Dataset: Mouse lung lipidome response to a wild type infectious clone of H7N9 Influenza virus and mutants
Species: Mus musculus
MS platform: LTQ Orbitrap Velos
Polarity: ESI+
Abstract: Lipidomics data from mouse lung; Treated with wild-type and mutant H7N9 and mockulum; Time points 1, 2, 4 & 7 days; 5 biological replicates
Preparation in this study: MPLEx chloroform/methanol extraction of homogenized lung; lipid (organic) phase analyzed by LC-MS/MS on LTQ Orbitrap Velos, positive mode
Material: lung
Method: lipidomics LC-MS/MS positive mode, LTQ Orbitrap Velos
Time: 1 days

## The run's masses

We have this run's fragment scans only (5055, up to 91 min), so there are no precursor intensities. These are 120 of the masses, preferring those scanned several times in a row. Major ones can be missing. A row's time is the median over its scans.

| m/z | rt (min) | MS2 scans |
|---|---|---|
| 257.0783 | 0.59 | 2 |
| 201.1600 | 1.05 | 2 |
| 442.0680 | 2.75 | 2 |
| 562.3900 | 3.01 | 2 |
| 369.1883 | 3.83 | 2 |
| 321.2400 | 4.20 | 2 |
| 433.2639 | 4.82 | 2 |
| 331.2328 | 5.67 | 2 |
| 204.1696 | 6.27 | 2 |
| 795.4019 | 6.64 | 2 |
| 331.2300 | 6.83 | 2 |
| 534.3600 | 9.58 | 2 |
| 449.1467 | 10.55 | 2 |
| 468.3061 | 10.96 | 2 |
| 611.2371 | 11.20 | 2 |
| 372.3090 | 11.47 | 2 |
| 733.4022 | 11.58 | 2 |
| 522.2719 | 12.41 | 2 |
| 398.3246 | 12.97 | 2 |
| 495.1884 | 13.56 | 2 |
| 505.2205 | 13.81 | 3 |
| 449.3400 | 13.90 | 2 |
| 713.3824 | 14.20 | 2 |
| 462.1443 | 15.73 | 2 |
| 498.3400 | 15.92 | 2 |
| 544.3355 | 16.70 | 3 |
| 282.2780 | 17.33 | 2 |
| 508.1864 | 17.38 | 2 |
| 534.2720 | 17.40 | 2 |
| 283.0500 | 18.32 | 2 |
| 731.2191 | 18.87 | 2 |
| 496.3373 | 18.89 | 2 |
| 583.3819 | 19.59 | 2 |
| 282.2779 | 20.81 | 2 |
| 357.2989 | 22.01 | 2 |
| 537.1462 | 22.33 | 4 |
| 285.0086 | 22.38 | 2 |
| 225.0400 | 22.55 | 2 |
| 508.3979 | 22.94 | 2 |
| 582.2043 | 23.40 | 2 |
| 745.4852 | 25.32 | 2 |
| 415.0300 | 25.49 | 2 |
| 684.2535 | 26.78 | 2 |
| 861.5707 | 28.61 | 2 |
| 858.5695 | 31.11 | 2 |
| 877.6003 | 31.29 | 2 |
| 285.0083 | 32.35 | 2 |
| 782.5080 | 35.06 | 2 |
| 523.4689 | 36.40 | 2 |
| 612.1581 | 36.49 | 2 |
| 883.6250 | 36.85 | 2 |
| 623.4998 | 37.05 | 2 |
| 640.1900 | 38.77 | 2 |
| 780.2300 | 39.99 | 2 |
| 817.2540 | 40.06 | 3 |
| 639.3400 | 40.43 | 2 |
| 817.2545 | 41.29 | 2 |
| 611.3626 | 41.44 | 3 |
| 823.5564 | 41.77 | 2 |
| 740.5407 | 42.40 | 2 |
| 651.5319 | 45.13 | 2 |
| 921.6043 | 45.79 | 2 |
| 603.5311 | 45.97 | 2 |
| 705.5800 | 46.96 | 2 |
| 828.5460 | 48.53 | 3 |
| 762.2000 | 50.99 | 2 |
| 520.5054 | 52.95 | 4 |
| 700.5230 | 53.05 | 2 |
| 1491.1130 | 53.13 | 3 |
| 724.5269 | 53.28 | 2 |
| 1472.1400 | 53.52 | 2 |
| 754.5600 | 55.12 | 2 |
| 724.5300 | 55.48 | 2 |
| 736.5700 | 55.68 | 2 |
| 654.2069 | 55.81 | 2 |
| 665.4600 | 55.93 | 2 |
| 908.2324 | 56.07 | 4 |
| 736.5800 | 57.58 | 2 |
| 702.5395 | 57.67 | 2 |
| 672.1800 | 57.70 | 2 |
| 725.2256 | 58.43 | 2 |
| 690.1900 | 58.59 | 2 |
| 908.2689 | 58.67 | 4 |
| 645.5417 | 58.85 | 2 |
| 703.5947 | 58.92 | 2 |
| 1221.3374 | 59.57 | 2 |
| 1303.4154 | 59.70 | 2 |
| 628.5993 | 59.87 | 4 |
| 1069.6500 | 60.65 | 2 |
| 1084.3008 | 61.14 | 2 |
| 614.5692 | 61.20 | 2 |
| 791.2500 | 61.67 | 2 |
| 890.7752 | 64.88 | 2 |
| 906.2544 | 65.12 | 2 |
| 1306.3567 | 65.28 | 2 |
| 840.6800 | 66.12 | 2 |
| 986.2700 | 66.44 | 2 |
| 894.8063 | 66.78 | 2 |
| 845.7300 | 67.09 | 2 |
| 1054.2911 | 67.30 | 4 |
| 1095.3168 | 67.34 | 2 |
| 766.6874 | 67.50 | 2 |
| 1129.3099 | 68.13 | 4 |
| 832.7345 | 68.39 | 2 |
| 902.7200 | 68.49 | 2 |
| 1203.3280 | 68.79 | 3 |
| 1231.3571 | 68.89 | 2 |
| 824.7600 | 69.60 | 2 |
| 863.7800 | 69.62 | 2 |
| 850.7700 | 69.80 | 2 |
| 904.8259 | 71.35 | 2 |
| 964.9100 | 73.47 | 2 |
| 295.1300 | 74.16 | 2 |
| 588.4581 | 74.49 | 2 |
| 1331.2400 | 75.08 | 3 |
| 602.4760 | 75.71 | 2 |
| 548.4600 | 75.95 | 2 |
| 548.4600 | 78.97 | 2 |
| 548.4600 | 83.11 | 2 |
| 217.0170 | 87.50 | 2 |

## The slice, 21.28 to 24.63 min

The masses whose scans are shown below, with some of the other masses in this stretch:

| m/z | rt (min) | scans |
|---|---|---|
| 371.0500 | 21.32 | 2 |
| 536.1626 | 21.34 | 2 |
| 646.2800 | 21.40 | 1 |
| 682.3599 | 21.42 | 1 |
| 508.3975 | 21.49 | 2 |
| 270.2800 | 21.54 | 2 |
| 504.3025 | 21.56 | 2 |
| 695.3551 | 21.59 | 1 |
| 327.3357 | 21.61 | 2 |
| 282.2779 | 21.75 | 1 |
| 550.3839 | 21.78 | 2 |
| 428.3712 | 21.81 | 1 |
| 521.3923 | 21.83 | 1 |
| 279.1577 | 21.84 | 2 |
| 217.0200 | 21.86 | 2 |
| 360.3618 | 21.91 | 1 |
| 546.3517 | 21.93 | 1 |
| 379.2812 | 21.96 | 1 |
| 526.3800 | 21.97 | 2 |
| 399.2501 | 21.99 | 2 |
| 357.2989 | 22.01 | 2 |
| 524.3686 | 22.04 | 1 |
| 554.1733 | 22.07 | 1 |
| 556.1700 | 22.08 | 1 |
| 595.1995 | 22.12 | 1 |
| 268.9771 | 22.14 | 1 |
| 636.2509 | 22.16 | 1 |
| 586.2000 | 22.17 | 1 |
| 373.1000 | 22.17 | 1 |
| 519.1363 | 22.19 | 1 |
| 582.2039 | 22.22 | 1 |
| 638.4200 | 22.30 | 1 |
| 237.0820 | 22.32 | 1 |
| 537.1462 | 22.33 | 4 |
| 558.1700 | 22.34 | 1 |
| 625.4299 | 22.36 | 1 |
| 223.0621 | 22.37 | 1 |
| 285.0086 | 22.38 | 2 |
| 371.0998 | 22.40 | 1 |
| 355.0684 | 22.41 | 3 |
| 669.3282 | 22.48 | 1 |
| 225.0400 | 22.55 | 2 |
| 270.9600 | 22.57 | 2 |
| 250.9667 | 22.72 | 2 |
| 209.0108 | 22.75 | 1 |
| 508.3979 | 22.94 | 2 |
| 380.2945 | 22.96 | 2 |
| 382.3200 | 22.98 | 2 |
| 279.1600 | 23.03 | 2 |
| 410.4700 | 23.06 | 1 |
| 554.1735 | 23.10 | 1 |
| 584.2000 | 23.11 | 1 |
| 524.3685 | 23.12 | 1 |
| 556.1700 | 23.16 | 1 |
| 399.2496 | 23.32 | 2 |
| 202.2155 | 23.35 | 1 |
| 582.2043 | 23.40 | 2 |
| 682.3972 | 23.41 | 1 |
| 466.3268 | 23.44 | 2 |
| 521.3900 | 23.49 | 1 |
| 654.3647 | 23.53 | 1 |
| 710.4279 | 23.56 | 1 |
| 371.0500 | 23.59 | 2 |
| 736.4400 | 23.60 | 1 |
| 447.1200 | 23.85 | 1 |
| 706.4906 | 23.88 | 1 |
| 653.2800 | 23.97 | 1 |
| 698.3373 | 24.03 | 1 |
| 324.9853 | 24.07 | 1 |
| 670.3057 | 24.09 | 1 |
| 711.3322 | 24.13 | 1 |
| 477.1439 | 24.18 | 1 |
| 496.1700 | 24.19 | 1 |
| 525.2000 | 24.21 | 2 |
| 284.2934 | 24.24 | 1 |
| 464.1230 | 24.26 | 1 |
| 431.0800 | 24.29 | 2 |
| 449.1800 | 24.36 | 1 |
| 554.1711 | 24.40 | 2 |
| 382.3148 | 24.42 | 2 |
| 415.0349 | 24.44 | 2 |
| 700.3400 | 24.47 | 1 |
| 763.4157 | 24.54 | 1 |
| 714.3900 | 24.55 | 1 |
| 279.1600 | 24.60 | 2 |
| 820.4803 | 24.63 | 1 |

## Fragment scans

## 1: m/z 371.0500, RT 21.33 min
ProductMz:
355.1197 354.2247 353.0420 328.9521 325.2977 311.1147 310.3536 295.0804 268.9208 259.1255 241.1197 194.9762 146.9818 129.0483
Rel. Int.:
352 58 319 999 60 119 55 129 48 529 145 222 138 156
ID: Reads as metal adduct ion. A better scan would help confirm this. Confidence 0.60.

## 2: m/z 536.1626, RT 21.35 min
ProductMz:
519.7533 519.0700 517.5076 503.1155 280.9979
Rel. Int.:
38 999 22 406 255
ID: Reads as siloxane background ion. A better scan would help confirm this. Confidence 0.93.

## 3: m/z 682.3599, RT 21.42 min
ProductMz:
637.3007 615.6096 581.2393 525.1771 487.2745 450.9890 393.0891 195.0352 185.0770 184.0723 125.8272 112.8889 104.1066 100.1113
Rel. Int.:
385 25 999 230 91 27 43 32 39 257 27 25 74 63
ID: Mass differences fit C2H7N to 637.3007. By mass alone: 104.1066 C5H14NO+, 100.1113 C6H14N+.

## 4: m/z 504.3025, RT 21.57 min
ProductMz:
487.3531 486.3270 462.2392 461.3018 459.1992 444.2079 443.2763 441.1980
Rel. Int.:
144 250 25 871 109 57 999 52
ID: The ion is C23H48NNaO7P+. A better scan would help confirm this.

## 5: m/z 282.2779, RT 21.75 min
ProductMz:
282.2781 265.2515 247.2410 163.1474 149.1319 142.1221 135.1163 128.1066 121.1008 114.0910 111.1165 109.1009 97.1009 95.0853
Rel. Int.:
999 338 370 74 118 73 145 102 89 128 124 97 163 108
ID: A weak lead: FA 18:1 amide, C18H35NO, [M+H]+. Confidence 0.61.
Assigned peaks: 95.0853 = C7H11+; 97.1009 = C7H13+; 109.1009 = C8H13+; 111.1165 = C8H15+; 114.0910 = C6H12NO+; 121.1008 = C9H13+; 128.1066 = C7H14NO+; 135.1163 = C10H15+; 142.1221 = C8H16NO+; 149.1319 = C11H17+; 247.2410 = C18H31+; 265.2515 = C18H33O+; 282.2781 = C18H36NO+ precursor

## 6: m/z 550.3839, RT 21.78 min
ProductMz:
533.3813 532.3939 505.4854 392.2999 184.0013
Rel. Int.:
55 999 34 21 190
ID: Best ion formula, uncertain: C28H57NO7P+. Some main peaks are unassigned, so the spectrum may be mixed.

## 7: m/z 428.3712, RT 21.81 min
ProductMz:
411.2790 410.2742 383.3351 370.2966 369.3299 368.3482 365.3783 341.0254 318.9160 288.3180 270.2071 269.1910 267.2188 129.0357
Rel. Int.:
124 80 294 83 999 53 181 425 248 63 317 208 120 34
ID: Best ion formula, uncertain: C25H50NO4+. Some main peaks are unassigned, so the spectrum may be mixed.

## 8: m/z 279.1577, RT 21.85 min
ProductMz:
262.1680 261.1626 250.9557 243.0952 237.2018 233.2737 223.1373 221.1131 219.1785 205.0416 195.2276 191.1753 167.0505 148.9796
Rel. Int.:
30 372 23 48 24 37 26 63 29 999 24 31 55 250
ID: The ion is C16H23O4+. A better scan would help confirm this. Some main peaks are unassigned, so the spectrum may be mixed.

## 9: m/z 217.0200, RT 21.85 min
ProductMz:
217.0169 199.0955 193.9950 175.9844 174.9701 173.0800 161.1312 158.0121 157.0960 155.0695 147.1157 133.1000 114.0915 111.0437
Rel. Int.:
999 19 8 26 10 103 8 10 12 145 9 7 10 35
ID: No confident match or formula.

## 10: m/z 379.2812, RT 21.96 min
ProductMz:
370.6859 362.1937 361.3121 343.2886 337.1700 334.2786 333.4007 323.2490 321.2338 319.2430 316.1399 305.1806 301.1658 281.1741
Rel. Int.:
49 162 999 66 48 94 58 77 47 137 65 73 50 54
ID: Best ion formula, uncertain: C21H40NaO4+. This ion alone may not settle the call. Some main peaks are unassigned, so the spectrum may be mixed.

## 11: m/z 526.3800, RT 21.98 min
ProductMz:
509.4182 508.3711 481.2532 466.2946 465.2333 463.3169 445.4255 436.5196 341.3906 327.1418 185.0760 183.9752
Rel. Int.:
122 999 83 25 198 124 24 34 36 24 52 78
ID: Tentative formulas, best first: C28H52N3O6+, score 0.17. Mass differences fit H2O to 508.3711.

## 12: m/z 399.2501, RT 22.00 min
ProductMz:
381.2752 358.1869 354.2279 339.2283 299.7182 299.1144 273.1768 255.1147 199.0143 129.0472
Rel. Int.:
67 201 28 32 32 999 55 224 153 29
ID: Best ion formula, uncertain: C18H40O7P+. A better scan would help confirm this. Some main peaks are unassigned, so the spectrum may be mixed.

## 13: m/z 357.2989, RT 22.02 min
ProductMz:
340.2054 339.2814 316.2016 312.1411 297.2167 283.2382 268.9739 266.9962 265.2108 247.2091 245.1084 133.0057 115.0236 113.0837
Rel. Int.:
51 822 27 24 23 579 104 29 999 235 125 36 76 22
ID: The ion is C21H41O4+. A better scan would help confirm this. Some main peaks are unassigned, so the spectrum may be mixed.

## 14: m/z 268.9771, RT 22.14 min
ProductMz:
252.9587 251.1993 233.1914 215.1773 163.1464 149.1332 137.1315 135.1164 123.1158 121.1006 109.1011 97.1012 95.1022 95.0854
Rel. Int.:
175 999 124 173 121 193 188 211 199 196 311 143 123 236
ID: Not annotated.

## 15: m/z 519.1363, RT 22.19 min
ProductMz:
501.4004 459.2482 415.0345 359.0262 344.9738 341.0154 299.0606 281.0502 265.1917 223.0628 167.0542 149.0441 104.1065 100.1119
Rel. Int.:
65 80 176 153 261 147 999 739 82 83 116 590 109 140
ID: By mass alone: 104.1065 C5H14NO+, 100.1119 C6H14N+.

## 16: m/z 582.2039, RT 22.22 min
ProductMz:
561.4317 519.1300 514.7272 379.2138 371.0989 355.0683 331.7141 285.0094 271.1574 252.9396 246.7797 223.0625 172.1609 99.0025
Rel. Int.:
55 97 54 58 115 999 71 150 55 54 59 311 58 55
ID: Reads as siloxane background ion. Confidence 0.95.

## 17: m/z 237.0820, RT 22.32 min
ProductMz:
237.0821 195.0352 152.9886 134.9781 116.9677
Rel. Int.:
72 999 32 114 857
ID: Reads as inorganic or metal-containing ion. Confidence 0.93.

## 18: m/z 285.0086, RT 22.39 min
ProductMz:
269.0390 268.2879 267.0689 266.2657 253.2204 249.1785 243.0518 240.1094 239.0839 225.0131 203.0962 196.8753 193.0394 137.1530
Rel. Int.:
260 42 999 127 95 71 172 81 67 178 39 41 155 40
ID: Reads as inorganic or metal-containing ion. A better scan would help confirm this. Confidence 0.78.

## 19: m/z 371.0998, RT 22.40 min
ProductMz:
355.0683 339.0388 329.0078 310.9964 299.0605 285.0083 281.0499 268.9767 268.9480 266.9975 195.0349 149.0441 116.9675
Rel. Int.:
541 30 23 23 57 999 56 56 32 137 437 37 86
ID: Reads as siloxane background ion. Confidence 0.95.

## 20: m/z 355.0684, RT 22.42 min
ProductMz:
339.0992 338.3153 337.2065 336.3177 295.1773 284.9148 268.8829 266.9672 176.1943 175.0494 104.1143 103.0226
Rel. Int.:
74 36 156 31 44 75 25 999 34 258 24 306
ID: Reads as siloxane background ion. A better scan would help confirm this. Confidence 0.93.

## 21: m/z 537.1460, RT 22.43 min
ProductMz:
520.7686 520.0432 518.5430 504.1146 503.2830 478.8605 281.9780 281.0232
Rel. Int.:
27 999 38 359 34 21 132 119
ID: Reads as siloxane background ion. A better scan would help confirm this. Confidence 0.93.

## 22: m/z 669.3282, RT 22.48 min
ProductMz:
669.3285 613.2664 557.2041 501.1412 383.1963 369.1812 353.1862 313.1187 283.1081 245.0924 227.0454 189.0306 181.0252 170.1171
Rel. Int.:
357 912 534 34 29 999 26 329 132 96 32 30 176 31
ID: Tentative formulas, best first: C41H46N2NaO5+, score 0.12. Mass differences fit C4H8 to 613.2664.

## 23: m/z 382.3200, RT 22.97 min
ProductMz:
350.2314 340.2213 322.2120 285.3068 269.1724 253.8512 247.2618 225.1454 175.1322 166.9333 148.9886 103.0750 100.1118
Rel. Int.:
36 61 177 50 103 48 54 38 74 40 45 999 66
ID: By mass alone: 103.0750 C5H11O2+, 100.1118 C6H14N+.

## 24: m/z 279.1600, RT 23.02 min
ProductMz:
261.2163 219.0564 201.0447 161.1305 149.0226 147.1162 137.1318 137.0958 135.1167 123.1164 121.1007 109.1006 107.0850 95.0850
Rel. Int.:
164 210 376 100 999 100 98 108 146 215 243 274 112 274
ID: By mass alone: 147.1162 C11H15+, 137.1318 C10H17+, 137.0958 C9H13O+, 135.1167 C10H15+, 123.1164 C9H15+, 121.1007 C9H13+, 109.1006 C8H13+, 107.0850 C8H11+, 95.0850 C7H11+.

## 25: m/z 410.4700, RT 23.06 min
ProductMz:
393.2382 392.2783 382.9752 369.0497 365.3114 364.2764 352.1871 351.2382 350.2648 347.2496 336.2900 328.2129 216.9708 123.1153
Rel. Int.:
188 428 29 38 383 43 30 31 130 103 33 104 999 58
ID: Best ion formula, uncertain: C28H60N+. Some main peaks are unassigned, so the spectrum may be mixed.

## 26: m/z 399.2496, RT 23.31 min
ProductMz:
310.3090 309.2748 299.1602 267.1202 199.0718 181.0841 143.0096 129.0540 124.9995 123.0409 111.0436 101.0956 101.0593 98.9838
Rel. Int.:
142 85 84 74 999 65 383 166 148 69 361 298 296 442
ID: [M+H]+ of C18H39O7P; probably Tri(butoxyethyl)phosphate, CCCCOCCOP(=O)(OCCOCCCC)OCCOCCCC or a near isomer. Confidence 0.85. Class: Organic phosphoric acids and derivatives.
Possible structures for C18H39O7P [M+H]+ (probability): Tri(butoxyethyl)phosphate, CCCCOCCOP(=O)(OCCOCCCC)OCCOCCCC: 43%; none of these: 57%
Assigned peaks: 98.9838 = H4O4P+; 101.0593 = C5H9O2+; 101.0956 = C6H13O+; 111.0436 = C6H7O2+; 124.9995 = C2H6O4P+; 129.0540 = C6H9O3+; 143.0096 = C2H8O5P+; 199.0718 = C6H16O5P+; 299.1602 = C12H28O6P+

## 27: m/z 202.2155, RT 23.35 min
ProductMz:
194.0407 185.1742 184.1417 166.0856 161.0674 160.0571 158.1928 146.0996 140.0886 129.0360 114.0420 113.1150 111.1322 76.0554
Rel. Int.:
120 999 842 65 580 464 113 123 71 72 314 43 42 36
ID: Best ion formula, uncertain: C12H28NO+. Some main peaks are unassigned, so the spectrum may be mixed.

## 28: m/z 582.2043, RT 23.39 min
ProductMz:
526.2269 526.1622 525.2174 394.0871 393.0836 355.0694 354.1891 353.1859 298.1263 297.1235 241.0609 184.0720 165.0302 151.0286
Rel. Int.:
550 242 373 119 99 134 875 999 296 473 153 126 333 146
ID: No confident match or formula.

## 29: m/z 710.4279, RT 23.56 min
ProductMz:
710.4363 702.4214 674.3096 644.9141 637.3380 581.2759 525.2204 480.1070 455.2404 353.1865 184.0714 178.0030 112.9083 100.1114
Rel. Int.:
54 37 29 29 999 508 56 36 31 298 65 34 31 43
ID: Tentative formulas, best first: C38H66NO7P2+, score 0.23.

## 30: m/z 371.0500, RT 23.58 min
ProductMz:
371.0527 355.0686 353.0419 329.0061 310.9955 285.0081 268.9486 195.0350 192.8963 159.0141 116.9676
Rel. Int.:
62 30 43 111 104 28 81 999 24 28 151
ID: Tentative formulas, best first: C15H16FN2O4S2+, score 0.36.

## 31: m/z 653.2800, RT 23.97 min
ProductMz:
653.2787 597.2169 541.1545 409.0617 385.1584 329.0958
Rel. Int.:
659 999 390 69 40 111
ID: Tentative formulas, best first: C29H49O14S+, score 0.36. Mass differences fit C4H8 to 597.2169.

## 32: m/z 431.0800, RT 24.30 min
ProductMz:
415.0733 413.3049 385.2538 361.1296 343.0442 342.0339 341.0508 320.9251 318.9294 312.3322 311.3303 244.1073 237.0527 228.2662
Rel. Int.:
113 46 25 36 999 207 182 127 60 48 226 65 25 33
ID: Tentative formulas, best first: C17H19O13+, score 0.63. The first would be C17H18O13 as [M+H]+.

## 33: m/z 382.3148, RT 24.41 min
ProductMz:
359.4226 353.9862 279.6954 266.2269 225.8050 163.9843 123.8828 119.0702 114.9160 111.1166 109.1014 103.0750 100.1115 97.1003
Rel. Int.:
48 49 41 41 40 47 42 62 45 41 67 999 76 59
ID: By mass alone: 119.0702 C5H11O3+, 109.1014 C8H13+, 100.1115 C6H14N+, 97.1003 C7H13+.

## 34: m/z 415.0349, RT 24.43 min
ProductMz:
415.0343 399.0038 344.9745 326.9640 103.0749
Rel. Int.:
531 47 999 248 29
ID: Reads as inorganic or metal-containing ion. Confidence 0.80.

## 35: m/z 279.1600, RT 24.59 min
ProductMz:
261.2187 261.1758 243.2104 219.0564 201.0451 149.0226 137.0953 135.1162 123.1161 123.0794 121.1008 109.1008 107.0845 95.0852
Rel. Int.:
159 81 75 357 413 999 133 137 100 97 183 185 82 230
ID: By mass alone: 135.1162 C10H15+, 123.1161 C9H15+, 121.1008 C9H13+, 109.1008 C8H13+, 107.0845 C8H11+, 95.0852 C7H11+.

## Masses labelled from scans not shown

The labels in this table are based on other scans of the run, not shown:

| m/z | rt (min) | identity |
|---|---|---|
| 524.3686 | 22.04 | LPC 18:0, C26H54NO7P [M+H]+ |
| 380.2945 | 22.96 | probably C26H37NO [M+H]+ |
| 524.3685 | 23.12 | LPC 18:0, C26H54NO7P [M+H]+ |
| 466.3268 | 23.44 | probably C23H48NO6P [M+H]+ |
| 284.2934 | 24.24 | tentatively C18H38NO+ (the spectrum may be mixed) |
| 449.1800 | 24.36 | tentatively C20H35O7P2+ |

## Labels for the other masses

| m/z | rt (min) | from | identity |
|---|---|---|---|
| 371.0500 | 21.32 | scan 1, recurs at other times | probably a metal adduct ion (perhaps background, or a peak's tail) |
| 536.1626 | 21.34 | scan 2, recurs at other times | probably a siloxane background ion (perhaps background, or a peak's tail) |
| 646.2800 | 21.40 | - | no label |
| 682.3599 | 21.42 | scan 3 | no label |
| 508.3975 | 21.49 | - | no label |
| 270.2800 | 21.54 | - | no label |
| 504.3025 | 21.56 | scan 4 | probably C23H48NNaO7P+ |
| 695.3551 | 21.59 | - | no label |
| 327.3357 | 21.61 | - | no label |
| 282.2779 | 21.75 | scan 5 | tentatively FA 18:1 amide, C18H35NO [M+H]+, usually a lab contaminant |
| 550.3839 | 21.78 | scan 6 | tentatively C28H57NO7P+ (the spectrum may be mixed) |
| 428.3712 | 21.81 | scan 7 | tentatively C25H50NO4+ (the spectrum may be mixed) |
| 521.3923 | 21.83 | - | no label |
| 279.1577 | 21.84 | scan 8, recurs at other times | probably C16H23O4+ (the spectrum may be mixed) (perhaps background, or a peak's tail) |
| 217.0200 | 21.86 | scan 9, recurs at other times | no label (perhaps background, or a peak's tail) |
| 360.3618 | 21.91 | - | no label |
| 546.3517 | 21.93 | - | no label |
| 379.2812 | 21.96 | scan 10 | tentatively C21H40NaO4+ (the spectrum may be mixed) |
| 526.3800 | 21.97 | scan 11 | no label |
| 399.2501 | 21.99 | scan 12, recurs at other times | tentatively C18H40O7P+ (the spectrum may be mixed) (perhaps background, or a peak's tail) |
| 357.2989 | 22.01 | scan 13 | probably C21H41O4+ (the spectrum may be mixed) |
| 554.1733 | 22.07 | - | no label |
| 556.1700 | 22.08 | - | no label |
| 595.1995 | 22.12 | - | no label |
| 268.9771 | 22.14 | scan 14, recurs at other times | no label (perhaps background, or a peak's tail) |
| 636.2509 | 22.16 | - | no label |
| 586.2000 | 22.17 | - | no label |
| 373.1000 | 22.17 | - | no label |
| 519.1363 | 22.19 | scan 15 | no label |
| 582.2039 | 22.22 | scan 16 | probably a siloxane background ion |
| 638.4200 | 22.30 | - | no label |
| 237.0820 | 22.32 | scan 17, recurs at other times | probably an inorganic or metal-containing ion (perhaps background, or a peak's tail) |
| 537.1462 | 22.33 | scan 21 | probably a siloxane background ion |
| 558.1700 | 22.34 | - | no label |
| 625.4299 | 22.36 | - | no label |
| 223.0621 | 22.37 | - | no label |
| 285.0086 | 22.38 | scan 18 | probably an inorganic or metal-containing ion |
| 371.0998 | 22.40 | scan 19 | probably a siloxane background ion |
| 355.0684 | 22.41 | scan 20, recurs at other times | probably a siloxane background ion (perhaps background, or a peak's tail) |
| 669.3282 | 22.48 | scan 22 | no label |
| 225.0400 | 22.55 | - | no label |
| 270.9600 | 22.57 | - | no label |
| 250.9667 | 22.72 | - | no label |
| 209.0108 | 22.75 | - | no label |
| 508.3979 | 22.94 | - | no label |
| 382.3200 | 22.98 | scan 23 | no label |
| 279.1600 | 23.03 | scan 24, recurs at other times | no label (perhaps background, or a peak's tail) |
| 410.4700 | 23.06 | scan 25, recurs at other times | tentatively C28H60N+ (the spectrum may be mixed) (perhaps background, or a peak's tail) |
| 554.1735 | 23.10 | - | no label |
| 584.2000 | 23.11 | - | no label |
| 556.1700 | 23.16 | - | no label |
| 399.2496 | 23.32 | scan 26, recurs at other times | likely Tri(butoxyethyl)phosphate or an isomer, C18H39O7P [M+H]+, usually a lab contaminant (perhaps background, or a peak's tail) |
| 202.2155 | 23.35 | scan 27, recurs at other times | tentatively C12H28NO+ (the spectrum may be mixed) (perhaps background, or a peak's tail) |
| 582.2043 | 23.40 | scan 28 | no label |
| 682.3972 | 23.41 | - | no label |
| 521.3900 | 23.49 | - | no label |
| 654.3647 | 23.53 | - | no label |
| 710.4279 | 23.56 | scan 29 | no label |
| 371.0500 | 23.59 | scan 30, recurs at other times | no label (perhaps background, or a peak's tail) |
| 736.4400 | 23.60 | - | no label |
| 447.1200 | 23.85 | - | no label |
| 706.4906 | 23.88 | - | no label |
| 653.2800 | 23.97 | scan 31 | no label |
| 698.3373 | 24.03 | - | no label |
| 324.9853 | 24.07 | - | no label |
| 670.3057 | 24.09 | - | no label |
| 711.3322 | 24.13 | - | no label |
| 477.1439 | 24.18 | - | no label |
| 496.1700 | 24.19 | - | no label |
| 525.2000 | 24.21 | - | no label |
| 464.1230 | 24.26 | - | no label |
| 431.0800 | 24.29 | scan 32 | no label |
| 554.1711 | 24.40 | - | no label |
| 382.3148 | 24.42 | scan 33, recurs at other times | no label (perhaps background, or a peak's tail) |
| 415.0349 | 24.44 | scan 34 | probably an inorganic or metal-containing ion |
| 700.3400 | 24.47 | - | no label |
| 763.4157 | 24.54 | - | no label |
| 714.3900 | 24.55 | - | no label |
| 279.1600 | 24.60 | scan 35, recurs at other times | no label (perhaps background, or a peak's tail) |
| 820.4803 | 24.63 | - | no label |